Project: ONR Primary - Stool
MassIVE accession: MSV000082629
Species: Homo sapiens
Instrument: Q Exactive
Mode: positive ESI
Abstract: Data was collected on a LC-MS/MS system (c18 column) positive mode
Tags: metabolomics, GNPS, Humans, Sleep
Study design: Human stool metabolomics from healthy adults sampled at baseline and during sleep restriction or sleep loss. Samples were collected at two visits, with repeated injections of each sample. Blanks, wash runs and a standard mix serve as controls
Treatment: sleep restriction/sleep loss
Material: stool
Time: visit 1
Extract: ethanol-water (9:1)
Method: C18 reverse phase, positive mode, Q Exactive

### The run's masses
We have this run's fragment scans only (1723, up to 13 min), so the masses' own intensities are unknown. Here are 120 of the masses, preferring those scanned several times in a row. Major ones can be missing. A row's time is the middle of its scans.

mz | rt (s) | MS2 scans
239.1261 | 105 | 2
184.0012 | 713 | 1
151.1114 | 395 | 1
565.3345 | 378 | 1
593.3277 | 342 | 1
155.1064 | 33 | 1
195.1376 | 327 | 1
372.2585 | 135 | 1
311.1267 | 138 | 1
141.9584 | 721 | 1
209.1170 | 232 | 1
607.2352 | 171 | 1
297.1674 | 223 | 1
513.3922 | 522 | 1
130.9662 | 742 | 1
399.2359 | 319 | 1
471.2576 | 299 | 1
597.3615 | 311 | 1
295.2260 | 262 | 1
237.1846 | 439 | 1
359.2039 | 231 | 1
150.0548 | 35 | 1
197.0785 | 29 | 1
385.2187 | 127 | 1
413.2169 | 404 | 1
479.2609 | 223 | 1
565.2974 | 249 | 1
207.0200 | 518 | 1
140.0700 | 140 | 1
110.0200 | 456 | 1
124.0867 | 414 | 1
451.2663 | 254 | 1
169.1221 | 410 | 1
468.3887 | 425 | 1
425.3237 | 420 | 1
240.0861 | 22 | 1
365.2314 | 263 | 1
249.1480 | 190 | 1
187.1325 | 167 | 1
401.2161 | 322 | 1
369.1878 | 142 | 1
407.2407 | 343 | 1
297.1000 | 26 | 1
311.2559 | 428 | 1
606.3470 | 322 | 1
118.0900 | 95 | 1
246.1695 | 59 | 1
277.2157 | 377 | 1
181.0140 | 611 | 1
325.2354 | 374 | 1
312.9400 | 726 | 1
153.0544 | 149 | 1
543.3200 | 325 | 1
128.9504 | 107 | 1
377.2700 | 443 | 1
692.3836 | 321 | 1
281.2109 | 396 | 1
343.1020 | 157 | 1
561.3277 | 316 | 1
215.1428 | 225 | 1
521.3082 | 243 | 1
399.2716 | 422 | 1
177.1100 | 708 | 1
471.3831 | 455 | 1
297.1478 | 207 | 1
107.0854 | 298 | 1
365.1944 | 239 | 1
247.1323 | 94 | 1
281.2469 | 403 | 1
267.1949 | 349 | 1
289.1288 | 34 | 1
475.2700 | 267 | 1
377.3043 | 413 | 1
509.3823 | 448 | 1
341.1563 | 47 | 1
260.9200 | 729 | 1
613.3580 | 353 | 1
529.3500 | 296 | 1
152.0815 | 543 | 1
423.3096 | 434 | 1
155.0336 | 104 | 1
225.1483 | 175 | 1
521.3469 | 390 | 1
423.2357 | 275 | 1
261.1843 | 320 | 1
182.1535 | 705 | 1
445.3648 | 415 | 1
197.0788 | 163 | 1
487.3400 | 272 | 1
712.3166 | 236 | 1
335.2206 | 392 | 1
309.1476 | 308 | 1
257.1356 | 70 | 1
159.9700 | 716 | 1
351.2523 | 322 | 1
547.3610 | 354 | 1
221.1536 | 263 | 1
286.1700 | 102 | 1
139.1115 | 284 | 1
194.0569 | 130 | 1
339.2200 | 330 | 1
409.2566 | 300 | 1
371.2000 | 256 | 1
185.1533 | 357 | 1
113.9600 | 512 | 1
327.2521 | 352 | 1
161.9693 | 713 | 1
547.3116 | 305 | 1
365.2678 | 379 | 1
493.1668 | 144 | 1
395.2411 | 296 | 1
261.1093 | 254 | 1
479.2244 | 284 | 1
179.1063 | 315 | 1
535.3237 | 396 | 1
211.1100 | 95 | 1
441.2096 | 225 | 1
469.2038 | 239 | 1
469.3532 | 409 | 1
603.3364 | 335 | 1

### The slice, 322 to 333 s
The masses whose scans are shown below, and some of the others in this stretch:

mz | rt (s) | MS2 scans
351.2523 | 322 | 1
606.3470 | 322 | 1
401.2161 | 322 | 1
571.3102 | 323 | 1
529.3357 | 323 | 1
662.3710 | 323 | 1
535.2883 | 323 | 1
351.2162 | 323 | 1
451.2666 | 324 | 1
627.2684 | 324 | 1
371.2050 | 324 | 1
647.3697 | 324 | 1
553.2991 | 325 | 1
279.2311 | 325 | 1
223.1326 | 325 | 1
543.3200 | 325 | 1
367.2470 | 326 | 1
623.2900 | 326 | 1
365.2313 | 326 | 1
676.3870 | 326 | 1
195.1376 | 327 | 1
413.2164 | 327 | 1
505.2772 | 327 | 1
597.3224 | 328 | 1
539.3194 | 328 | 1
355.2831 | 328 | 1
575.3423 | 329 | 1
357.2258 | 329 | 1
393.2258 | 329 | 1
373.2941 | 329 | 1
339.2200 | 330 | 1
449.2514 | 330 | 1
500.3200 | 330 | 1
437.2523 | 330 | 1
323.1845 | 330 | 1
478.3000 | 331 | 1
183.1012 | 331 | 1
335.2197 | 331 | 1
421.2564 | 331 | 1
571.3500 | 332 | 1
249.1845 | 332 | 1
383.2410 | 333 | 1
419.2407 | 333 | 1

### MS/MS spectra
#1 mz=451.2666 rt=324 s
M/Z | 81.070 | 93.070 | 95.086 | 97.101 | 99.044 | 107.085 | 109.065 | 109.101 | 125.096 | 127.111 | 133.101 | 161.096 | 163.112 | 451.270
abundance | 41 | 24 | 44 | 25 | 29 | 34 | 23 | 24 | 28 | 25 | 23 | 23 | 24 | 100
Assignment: Ion formula probably C25H39O7+. This scan alone may not settle the call.
Peaks: m/z 81.070 C6H9+ | m/z 93.070 C7H9+ | m/z 95.086 C7H11+ | m/z 97.101 C7H13+ | m/z 99.044 C5H7O2+ | m/z 107.085 C8H11+ | m/z 109.065 C7H9O+ | m/z 109.101 C8H13+ | m/z 127.111 C8H15O+ | m/z 133.101 C10H13+ | m/z 161.096 C11H13O+ | m/z 163.112 C11H15O+ | m/z 451.270 C25H39O7+ (precursor)

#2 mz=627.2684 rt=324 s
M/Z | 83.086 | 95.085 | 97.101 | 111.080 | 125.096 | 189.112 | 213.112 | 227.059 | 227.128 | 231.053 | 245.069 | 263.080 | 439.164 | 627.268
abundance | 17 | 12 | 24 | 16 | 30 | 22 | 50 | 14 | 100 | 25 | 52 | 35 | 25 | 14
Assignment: Small ions: 111.080 C7H11O+, 97.101 C7H13+, 95.085 C7H11+, 83.086 C6H11+. No confident formula. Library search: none.

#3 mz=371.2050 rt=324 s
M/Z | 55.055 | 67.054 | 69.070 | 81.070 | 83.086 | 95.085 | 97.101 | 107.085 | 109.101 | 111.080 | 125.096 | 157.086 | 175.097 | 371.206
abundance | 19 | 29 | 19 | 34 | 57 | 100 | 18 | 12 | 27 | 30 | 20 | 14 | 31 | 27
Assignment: Ranked ion formulas (unconfirmed): C19H31O7+, score 0.64. If C19H31O7+: assigned ions: 175.097 C8H15O4+, 157.086 C8H13O3+, 111.080 C7H11O+, 109.101 C8H13+, 107.085 C8H11+, 97.101 C7H13+, 95.085 C7H11+, 83.086 C6H11+, 81.070 C6H9+, 69.070 C5H9+, 67.054 C5H7+, 55.055 C4H7+. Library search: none.

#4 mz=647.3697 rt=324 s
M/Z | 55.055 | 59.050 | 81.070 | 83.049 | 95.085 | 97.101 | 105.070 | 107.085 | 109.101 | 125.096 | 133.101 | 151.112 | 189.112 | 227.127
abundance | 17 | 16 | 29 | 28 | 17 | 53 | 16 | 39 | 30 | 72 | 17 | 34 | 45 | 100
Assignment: Ranked ion formulas (unconfirmed): C36H56O8P+, score 0.52. If right, neutral C36H55O8P, [M+H]+. If C36H56O8P+: fragments: 227.127 C12H19O4+, 189.112 C9H17O4+, 151.112 C10H15O+, 133.101 C10H13+, 109.101 C8H13+, 107.085 C8H11+, 105.070 C8H9+, 97.101 C7H13+, 95.085 C7H11+, 83.049 C5H7O+, 81.070 C6H9+, 59.050 C3H7O+, 55.055 C4H7+. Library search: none.

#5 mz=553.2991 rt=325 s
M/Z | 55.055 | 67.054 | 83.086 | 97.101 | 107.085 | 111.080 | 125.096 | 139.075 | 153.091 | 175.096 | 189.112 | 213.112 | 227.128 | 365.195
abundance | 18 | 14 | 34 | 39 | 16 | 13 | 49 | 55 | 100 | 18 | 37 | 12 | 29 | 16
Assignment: Ion formula probably C29H45O10+. This ion alone may not settle the call.
Peaks: m/z 55.055 C4H7+ | m/z 67.054 C5H7+ | m/z 83.086 C6H11+ | m/z 97.101 C7H13+ | m/z 107.085 C8H11+ | m/z 111.080 C7H11O+ | m/z 139.075 C8H11O2+ | m/z 153.091 C9H13O2+ | m/z 175.096 C8H15O4+ | m/z 189.112 C9H17O4+ | m/z 213.112 C11H17O4+ | m/z 227.128 C12H19O4+ | m/z 365.195 C20H29O6+ (loss of C9H16O4)

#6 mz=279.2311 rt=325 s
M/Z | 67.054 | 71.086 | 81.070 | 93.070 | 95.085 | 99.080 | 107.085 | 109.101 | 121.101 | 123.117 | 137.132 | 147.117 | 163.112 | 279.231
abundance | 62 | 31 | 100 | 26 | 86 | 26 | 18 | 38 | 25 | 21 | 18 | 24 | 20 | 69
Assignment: The ion is C18H31O2+.
Peaks: m/z 67.054 C5H7+ | m/z 71.086 C5H11+ | m/z 81.070 C6H9+ (loss of C12H22O2) | m/z 93.070 C7H9+ (loss of C11H22O2) | m/z 95.085 C7H11+ (loss of C11H20O2) | m/z 99.080 C6H11O+ (loss of C12H20O) | m/z 107.085 C8H11+ (loss of C10H20O2) | m/z 109.101 C8H13+ (loss of C10H18O2) | m/z 123.117 C9H15+ (loss of C9H16O2) | m/z 137.132 C10H17+ (loss of C8H14O2) | m/z 147.117 C11H15+ (loss of C7H16O2) | m/z 163.112 C11H15O+ (loss of C7H16O) | m/z 279.231 C18H31O2+ (precursor)

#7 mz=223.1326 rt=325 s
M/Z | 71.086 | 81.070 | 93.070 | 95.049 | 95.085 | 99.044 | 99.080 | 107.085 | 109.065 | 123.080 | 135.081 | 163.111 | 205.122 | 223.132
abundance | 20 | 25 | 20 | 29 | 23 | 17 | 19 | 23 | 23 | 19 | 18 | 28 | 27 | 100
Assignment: The ion is C13H19O3+.
Peaks: m/z 71.086 C5H11+ (loss of C8H8O3) | m/z 81.070 C6H9+ (loss of C7H10O3) | m/z 93.070 C7H9+ (loss of C6H10O3) | m/z 95.049 C6H7O+ (loss of C7H12O2) | m/z 95.085 C7H11+ (loss of C6H8O3) | m/z 99.044 C5H7O2+ (loss of C8H12O) | m/z 99.080 C6H11O+ (loss of C7H8O2) | m/z 107.085 C8H11+ (loss of C5H8O3) | m/z 109.065 C7H9O+ (loss of C6H10O2) | m/z 163.111 C11H15O+ (loss of C2H4O2) | m/z 205.122 C13H17O2+ (loss of H2O) | m/z 223.132 C13H19O3+ (precursor)

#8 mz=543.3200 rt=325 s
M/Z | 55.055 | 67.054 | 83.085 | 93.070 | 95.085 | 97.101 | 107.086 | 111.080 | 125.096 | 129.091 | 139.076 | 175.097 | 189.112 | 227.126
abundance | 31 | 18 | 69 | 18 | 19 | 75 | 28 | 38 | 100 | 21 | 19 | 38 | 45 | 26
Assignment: Small ions: 139.076 C8H11O2+, 129.091 C7H13O2+, 111.080 C7H11O+, 107.086 C8H11+, 97.101 C7H13+, 95.085 C7H11+, 93.070 C7H9+, 83.085 C6H11+, 67.054 C5H7+, 55.055 C4H7+. Ranked ion formulas (unconfirmed): C34H43N2O4+, score 0.33. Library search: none.

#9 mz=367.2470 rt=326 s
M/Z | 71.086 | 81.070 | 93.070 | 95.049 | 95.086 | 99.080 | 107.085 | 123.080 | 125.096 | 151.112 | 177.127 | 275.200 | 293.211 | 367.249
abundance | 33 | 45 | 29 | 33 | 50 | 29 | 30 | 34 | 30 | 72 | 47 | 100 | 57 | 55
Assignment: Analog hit: FA 18:2;O3 | [M+H-H2O]+ | delta +56.0262 | +C3H4O. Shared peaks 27, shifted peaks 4. Ion formula C21H35O5+. The formula is firmer than the structure.
Peaks: m/z 81.070 C6H9+ | m/z 93.070 C7H9+ | m/z 95.049 C6H7O+ | m/z 95.086 C7H11+ | m/z 107.085 C8H11+ | m/z 151.112 C10H15O+ | m/z 177.127 C12H17O+ (loss of C9H18O4) | m/z 275.200 C18H27O2+ (loss of C3H8O3) | m/z 293.211 C18H29O3+ (loss of C3H6O2) | m/z 367.249 C21H35O5+ (precursor)

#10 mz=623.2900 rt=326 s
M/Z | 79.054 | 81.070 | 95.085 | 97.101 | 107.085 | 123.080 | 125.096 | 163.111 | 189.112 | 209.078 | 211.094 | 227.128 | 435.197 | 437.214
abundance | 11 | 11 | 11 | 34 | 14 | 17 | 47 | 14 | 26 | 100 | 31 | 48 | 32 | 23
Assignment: Small ions: 107.085 C8H11+, 97.101 C7H13+, 95.085 C7H11+, 81.070 C6H9+, 79.054 C6H7+. No confident formula. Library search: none.

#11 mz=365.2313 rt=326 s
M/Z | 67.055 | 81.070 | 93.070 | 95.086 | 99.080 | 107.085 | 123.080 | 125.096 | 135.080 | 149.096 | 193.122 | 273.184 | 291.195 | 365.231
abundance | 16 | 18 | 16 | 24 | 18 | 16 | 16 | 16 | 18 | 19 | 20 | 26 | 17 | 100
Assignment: The ion is C21H33O5+.
Peaks: m/z 67.055 C5H7+ | m/z 81.070 C6H9+ | m/z 93.070 C7H9+ | m/z 95.086 C7H11+ | m/z 99.080 C6H11O+ | m/z 107.085 C8H11+ | m/z 149.096 C10H13O+ | m/z 193.122 C12H17O2+ (loss of C9H16O3) | m/z 291.195 C18H27O3+ (loss of C3H6O2) | m/z 365.231 C21H33O5+ (precursor)

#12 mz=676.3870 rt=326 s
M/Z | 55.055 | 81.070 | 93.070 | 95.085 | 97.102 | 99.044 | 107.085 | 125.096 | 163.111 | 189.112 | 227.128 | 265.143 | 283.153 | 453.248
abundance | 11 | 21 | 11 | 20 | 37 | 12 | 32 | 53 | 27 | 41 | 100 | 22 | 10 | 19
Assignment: Small ions: 163.111 C11H15O+, 107.085 C8H11+, 99.044 C5H7O2+, 97.102 C7H13+, 95.085 C7H11+, 93.070 C7H9+, 81.070 C6H9+, 55.055 C4H7+. Ranked ion formulas (unconfirmed): C33H58NO13+, score 0.22. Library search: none.

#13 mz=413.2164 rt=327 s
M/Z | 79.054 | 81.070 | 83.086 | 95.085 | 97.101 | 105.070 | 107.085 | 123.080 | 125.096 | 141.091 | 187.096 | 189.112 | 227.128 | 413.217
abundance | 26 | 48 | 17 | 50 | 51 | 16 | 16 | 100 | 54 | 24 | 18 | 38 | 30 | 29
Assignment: C21H33O8+; most likely C21H32O8 as [M+H]+. No structure assigned. This scan alone may not settle the call.
Peaks: m/z 79.054 C6H7+ | m/z 81.070 C6H9+ | m/z 83.086 C6H11+ | m/z 95.085 C7H11+ | m/z 97.101 C7H13+ | m/z 105.070 C8H9+ | m/z 107.085 C8H11+ | m/z 141.091 C8H13O2+ | m/z 187.096 C9H15O4+ | m/z 189.112 C9H17O4+ | m/z 227.128 C12H19O4+ (loss of C9H14O4) | m/z 413.217 C21H33O8+ (precursor)

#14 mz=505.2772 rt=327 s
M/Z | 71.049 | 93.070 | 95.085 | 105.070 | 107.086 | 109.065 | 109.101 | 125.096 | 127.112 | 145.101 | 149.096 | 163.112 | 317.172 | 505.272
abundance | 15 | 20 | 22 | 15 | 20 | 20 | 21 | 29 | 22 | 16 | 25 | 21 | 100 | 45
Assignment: C26H42NaO8+; most likely C26H42O8 as [M+Na]+. No structure assigned. This scan alone may not settle the call.
Peaks: m/z 71.049 C4H7O+ | m/z 93.070 C7H9+ | m/z 95.085 C7H11+ | m/z 105.070 C8H9+ | m/z 107.086 C8H11+ | m/z 109.065 C7H9O+ | m/z 109.101 C8H13+ | m/z 127.112 C8H15O+ | m/z 145.101 C11H13+ | m/z 149.096 C10H13O+ | m/z 163.112 C11H15O+ | m/z 317.172 C17H26NaO4+ (loss of C9H16O4) | m/z 505.272 C26H42NaO8+ (precursor)

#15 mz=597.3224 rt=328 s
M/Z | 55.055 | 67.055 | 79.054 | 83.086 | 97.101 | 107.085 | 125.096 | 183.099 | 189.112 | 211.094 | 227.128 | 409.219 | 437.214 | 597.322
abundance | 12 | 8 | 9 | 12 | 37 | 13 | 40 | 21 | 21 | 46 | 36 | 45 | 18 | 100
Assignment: Ion formula probably C29H50NaO11+.
Peaks: m/z 55.055 C4H7+ | m/z 67.055 C5H7+ | m/z 79.054 C6H7+ | m/z 83.086 C6H11+ | m/z 97.101 C7H13+ | m/z 107.085 C8H11+ | m/z 183.099 C8H16NaO3+ | m/z 189.112 C9H17O4+ | m/z 211.094 C9H16NaO4+ | m/z 227.128 C12H19O4+ | m/z 409.219 C20H34NaO7+ (loss of C9H16O4) | m/z 437.214 C21H34NaO8+ (loss of C8H16O3) | m/z 597.322 C29H50NaO11+ (precursor)

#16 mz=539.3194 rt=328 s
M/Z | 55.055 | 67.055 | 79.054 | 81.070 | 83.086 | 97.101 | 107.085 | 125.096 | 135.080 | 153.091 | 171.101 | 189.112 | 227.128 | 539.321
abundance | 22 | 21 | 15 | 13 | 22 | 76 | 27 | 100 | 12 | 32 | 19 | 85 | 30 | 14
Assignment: Ion formula probably C29H47O9+. This ion alone may not settle the call.
Peaks: m/z 55.055 C4H7+ | m/z 67.055 C5H7+ | m/z 79.054 C6H7+ | m/z 81.070 C6H9+ | m/z 83.086 C6H11+ | m/z 97.101 C7H13+ | m/z 107.085 C8H11+ | m/z 153.091 C9H13O2+ | m/z 171.101 C9H15O3+ | m/z 189.112 C9H17O4+ | m/z 227.128 C12H19O4+ | m/z 539.321 C29H47O9+ (precursor)

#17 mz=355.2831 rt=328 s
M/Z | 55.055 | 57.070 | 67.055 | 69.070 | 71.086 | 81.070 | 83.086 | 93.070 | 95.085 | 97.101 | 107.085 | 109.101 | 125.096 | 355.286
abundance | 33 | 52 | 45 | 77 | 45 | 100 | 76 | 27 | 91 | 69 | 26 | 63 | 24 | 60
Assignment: C21H39O4+; most likely C21H38O4 as [M+H]+. No structure assigned. Class: Fatty Acyls.
Peaks: m/z 55.055 C4H7+ | m/z 57.070 C4H9+ | m/z 67.055 C5H7+ | m/z 69.070 C5H9+ | m/z 71.086 C5H11+ | m/z 81.070 C6H9+ | m/z 83.086 C6H11+ | m/z 93.070 C7H9+ | m/z 95.085 C7H11+ | m/z 97.101 C7H13+ | m/z 107.085 C8H11+ | m/z 109.101 C8H13+ | m/z 355.286 C21H39O4+ (precursor)

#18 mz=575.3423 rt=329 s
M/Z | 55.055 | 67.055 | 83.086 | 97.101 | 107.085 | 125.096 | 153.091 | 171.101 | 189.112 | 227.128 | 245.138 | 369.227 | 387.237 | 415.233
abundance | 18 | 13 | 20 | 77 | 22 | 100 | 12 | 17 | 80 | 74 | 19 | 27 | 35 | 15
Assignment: Ion formula probably C29H51O11+.
Peaks: m/z 55.055 C4H7+ | m/z 67.055 C5H7+ | m/z 83.086 C6H11+ | m/z 97.101 C7H13+ | m/z 107.085 C8H11+ | m/z 153.091 C9H13O2+ | m/z 171.101 C9H15O3+ | m/z 189.112 C9H17O4+ | m/z 227.128 C12H19O4+ | m/z 245.138 C12H21O5+ | m/z 369.227 C20H33O6+ | m/z 387.237 C20H35O7+ (loss of C9H16O4) | m/z 415.233 C21H35O8+ (loss of C8H16O3)

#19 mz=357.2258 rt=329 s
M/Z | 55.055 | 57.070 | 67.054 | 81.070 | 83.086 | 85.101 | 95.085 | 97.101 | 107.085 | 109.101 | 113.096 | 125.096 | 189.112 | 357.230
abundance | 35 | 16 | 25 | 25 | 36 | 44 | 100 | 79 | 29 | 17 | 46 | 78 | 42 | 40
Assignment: C19H33O6+; most likely C19H32O6 as [M+H]+. No structure assigned.
Peaks: m/z 55.055 C4H7+ | m/z 57.070 C4H9+ | m/z 67.054 C5H7+ | m/z 81.070 C6H9+ | m/z 83.086 C6H11+ | m/z 85.101 C6H13+ | m/z 95.085 C7H11+ | m/z 97.101 C7H13+ | m/z 107.085 C8H11+ | m/z 109.101 C8H13+ | m/z 113.096 C7H13O+ | m/z 189.112 C9H17O4+ (loss of C10H16O2) | m/z 357.230 C19H33O6+ (precursor)

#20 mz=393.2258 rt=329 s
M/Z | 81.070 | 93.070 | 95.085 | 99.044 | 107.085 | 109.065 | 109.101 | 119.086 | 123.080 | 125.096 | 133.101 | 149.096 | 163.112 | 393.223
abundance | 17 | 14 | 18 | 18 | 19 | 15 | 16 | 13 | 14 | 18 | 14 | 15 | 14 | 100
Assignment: C20H34NaO6+; most likely C20H34O6 as [M+Na]+. No structure assigned.
Peaks: m/z 81.070 C6H9+ | m/z 93.070 C7H9+ | m/z 95.085 C7H11+ | m/z 99.044 C5H7O2+ | m/z 107.085 C8H11+ | m/z 109.065 C7H9O+ | m/z 109.101 C8H13+ | m/z 119.086 C9H11+ | m/z 133.101 C10H13+ | m/z 149.096 C10H13O+ | m/z 163.112 C11H15O+ | m/z 393.223 C20H34NaO6+ (precursor)

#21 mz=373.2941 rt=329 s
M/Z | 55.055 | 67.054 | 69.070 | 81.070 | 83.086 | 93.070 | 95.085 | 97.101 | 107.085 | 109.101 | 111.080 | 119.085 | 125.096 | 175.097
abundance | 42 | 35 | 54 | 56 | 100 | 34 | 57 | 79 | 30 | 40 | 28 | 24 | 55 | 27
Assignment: Tentatively the lipid MG 18:1;O (C21H40O5, [M+H]+).
Peaks: m/z 55.055 C4H7+ | m/z 67.054 C5H7+ | m/z 69.070 C5H9+ | m/z 81.070 C6H9+ | m/z 83.086 C6H11+ | m/z 93.070 C7H9+ | m/z 95.085 C7H11+ | m/z 97.101 C7H13+ | m/z 107.085 C8H11+ | m/z 109.101 C8H13+ | m/z 111.080 C7H11O+ | m/z 119.085 C9H11+ | m/z 175.097 C8H15O4+ (loss of C13H26O)

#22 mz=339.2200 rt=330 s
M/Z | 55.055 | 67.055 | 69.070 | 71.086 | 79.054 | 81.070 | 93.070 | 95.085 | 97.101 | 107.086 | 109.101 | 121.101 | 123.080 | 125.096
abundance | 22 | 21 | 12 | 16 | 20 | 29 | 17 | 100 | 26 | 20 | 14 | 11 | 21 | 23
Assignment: Small ions: 109.101 C8H13+, 107.086 C8H11+, 97.101 C7H13+, 95.085 C7H11+, 93.070 C7H9+, 81.070 C6H9+, 79.054 C6H7+, 71.086 C5H11+, 69.070 C5H9+, 67.055 C5H7+, 55.055 C4H7+. No confident formula. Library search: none.

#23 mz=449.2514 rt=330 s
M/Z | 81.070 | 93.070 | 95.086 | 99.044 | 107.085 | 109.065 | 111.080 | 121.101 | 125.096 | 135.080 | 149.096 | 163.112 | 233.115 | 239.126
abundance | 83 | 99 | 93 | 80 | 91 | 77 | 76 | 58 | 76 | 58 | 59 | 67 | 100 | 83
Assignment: Small ions: 163.112 C11H15O+, 149.096 C10H13O+, 111.080 C7H11O+, 109.065 C7H9O+, 107.085 C8H11+, 99.044 C5H7O2+, 95.086 C7H11+, 93.070 C7H9+, 81.070 C6H9+. No confident formula. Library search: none.

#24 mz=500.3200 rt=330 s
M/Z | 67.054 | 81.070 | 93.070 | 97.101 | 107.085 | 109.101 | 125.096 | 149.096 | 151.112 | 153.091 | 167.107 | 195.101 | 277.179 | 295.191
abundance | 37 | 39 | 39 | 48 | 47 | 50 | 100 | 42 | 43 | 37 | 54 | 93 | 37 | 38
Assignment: Comes out with scan 14, and together they fit one molecule, C26H42O8, as [M+Na]+ there and [M+NH4]+ here. The ion is then C26H46NO8+.
Peaks: m/z 67.054 C5H7+ | m/z 81.070 C6H9+ | m/z 93.070 C7H9+ | m/z 97.101 C7H13+ | m/z 107.085 C8H11+ | m/z 109.101 C8H13+ | m/z 149.096 C10H13O+ | m/z 151.112 C10H15O+ | m/z 153.091 C9H13O2+ | m/z 167.107 C10H15O2+ | m/z 195.101 C11H15O3+ | m/z 277.179 C17H25O3+ | m/z 295.191 C17H27O4+

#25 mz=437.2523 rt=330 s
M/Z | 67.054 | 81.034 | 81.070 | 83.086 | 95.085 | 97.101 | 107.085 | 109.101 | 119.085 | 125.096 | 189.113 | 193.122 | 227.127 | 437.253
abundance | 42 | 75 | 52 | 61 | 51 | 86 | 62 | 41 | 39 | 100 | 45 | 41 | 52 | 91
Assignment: Ranked ion formulas (unconfirmed): C24H37O7+, score 0.88. If right, neutral C24H36O7, [M+H]+. If C24H37O7+: peaks explained: 227.127 C12H19O4+, 193.122 C12H17O2+, 189.113 C9H17O4+, 119.085 C9H11+, 109.101 C8H13+, 107.085 C8H11+, 97.101 C7H13+, 95.085 C7H11+, 83.086 C6H11+, 81.070 C6H9+, 81.034 C5H5O+, 67.054 C5H7+. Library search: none.

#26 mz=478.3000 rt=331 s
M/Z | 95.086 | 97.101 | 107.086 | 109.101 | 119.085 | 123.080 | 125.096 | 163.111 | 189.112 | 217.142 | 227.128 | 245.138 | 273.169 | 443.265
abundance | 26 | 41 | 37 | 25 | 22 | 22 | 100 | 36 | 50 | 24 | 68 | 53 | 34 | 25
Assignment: C23H44NO9+; most likely C23H40O9 as [M+NH4]+. No structure assigned.
Peaks: m/z 95.086 C7H11+ | m/z 97.101 C7H13+ | m/z 107.086 C8H11+ | m/z 109.101 C8H13+ | m/z 119.085 C9H11+ | m/z 163.111 C11H15O+ | m/z 189.112 C9H17O4+ | m/z 227.128 C12H19O4+ | m/z 245.138 C12H21O5+ | m/z 273.169 C14H25O5+ | m/z 443.265 C23H39O8+ (loss of H2O + NH3)

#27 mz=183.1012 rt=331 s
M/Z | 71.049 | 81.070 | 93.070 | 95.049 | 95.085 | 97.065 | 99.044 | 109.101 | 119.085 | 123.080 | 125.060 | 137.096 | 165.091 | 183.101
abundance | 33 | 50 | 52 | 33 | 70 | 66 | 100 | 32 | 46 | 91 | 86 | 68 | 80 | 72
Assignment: The ion is C10H15O3+.
Peaks: m/z 71.049 C4H7O+ (loss of C6H8O2) | m/z 81.070 C6H9+ (loss of C4H6O3) | m/z 93.070 C7H9+ (loss of C3H6O3) | m/z 95.049 C6H7O+ (loss of C4H8O2) | m/z 95.085 C7H11+ (loss of C3H4O3) | m/z 97.065 C6H9O+ (loss of C4H6O2) | m/z 99.044 C5H7O2+ (loss of C5H8O) | m/z 109.101 C8H13+ (loss of C2H2O3) | m/z 119.085 C9H11+ (loss of CH2O2 + H2O) | m/z 125.060 C7H9O2+ (loss of C3H6O) | m/z 137.096 C9H13O+ (loss of CH2O2) | m/z 165.091 C10H13O2+ (loss of H2O) | m/z 183.101 C10H15O3+ (precursor)

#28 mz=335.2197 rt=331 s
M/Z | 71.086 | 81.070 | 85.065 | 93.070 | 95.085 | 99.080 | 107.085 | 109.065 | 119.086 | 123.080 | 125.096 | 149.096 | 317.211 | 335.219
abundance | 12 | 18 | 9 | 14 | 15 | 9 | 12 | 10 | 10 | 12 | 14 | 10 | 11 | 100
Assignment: Ion formula probably C18H32NaO4+.
Peaks: m/z 71.086 C5H11+ | m/z 81.070 C6H9+ | m/z 85.065 C5H9O+ | m/z 93.070 C7H9+ | m/z 95.085 C7H11+ | m/z 99.080 C6H11O+ | m/z 107.085 C8H11+ | m/z 109.065 C7H9O+ | m/z 119.086 C9H11+ | m/z 149.096 C10H13O+ | m/z 335.219 C18H32NaO4+ (precursor)

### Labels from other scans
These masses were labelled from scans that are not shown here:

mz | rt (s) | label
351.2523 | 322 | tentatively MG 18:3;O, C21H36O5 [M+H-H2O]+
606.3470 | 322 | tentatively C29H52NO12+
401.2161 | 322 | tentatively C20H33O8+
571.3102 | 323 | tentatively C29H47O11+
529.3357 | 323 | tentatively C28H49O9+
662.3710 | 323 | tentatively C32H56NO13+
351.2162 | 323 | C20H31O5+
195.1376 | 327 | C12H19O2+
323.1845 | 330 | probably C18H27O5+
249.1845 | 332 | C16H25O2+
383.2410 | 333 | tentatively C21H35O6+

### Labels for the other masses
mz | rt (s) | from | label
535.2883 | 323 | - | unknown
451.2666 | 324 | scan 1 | tentatively C25H39O7+
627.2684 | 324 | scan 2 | unknown
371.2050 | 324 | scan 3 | unknown
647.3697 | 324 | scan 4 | unknown
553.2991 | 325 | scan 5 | tentatively C29H45O10+
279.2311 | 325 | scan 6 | C18H31O2+
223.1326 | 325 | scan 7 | C13H19O3+
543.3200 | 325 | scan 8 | unknown
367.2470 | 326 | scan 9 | C21H35O5+
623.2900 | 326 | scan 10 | unknown
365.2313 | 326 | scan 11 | C21H33O5+
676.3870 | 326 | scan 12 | unknown
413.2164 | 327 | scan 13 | probably C21H32O8 [M+H]+
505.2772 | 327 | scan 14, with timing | probably [M+Na]+ of the molecule that gives 500.3200 (C26H42O8)
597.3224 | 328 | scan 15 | tentatively C29H50NaO11+
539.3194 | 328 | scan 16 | tentatively C29H47O9+
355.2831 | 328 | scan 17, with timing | probably [M+H-H2O]+ of the molecule that gives 373.2941 (tentatively MG 18:1;O)
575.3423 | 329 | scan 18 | tentatively C29H51O11+
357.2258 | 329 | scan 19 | probably C19H32O6 [M+H]+
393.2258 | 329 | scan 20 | probably C20H34O6 [M+Na]+
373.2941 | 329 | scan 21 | tentatively MG 18:1;O, C21H40O5 [M+H]+
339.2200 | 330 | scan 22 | unknown
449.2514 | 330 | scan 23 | unknown
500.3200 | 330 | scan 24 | probably C26H42O8 [M+NH4]+
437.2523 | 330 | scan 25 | unknown
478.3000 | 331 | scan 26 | probably C23H40O9 [M+NH4]+
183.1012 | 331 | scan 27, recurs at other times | C10H15O3+ (perhaps background, or a peak's tail)
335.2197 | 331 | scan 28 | tentatively C18H32NaO4+
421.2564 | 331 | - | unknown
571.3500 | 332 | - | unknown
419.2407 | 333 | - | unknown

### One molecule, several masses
- At 329 s, 2 masses probably come from one molecule, tentatively MG 18:1;O (C21H40O5): 373.2941 [M+H]+ and 355.2831 [M+H-H2O]+.
- At 330 s, 2 masses probably come from one molecule, C26H42O8: 500.3200 [M+NH4]+ and 505.2772 [M+Na]+.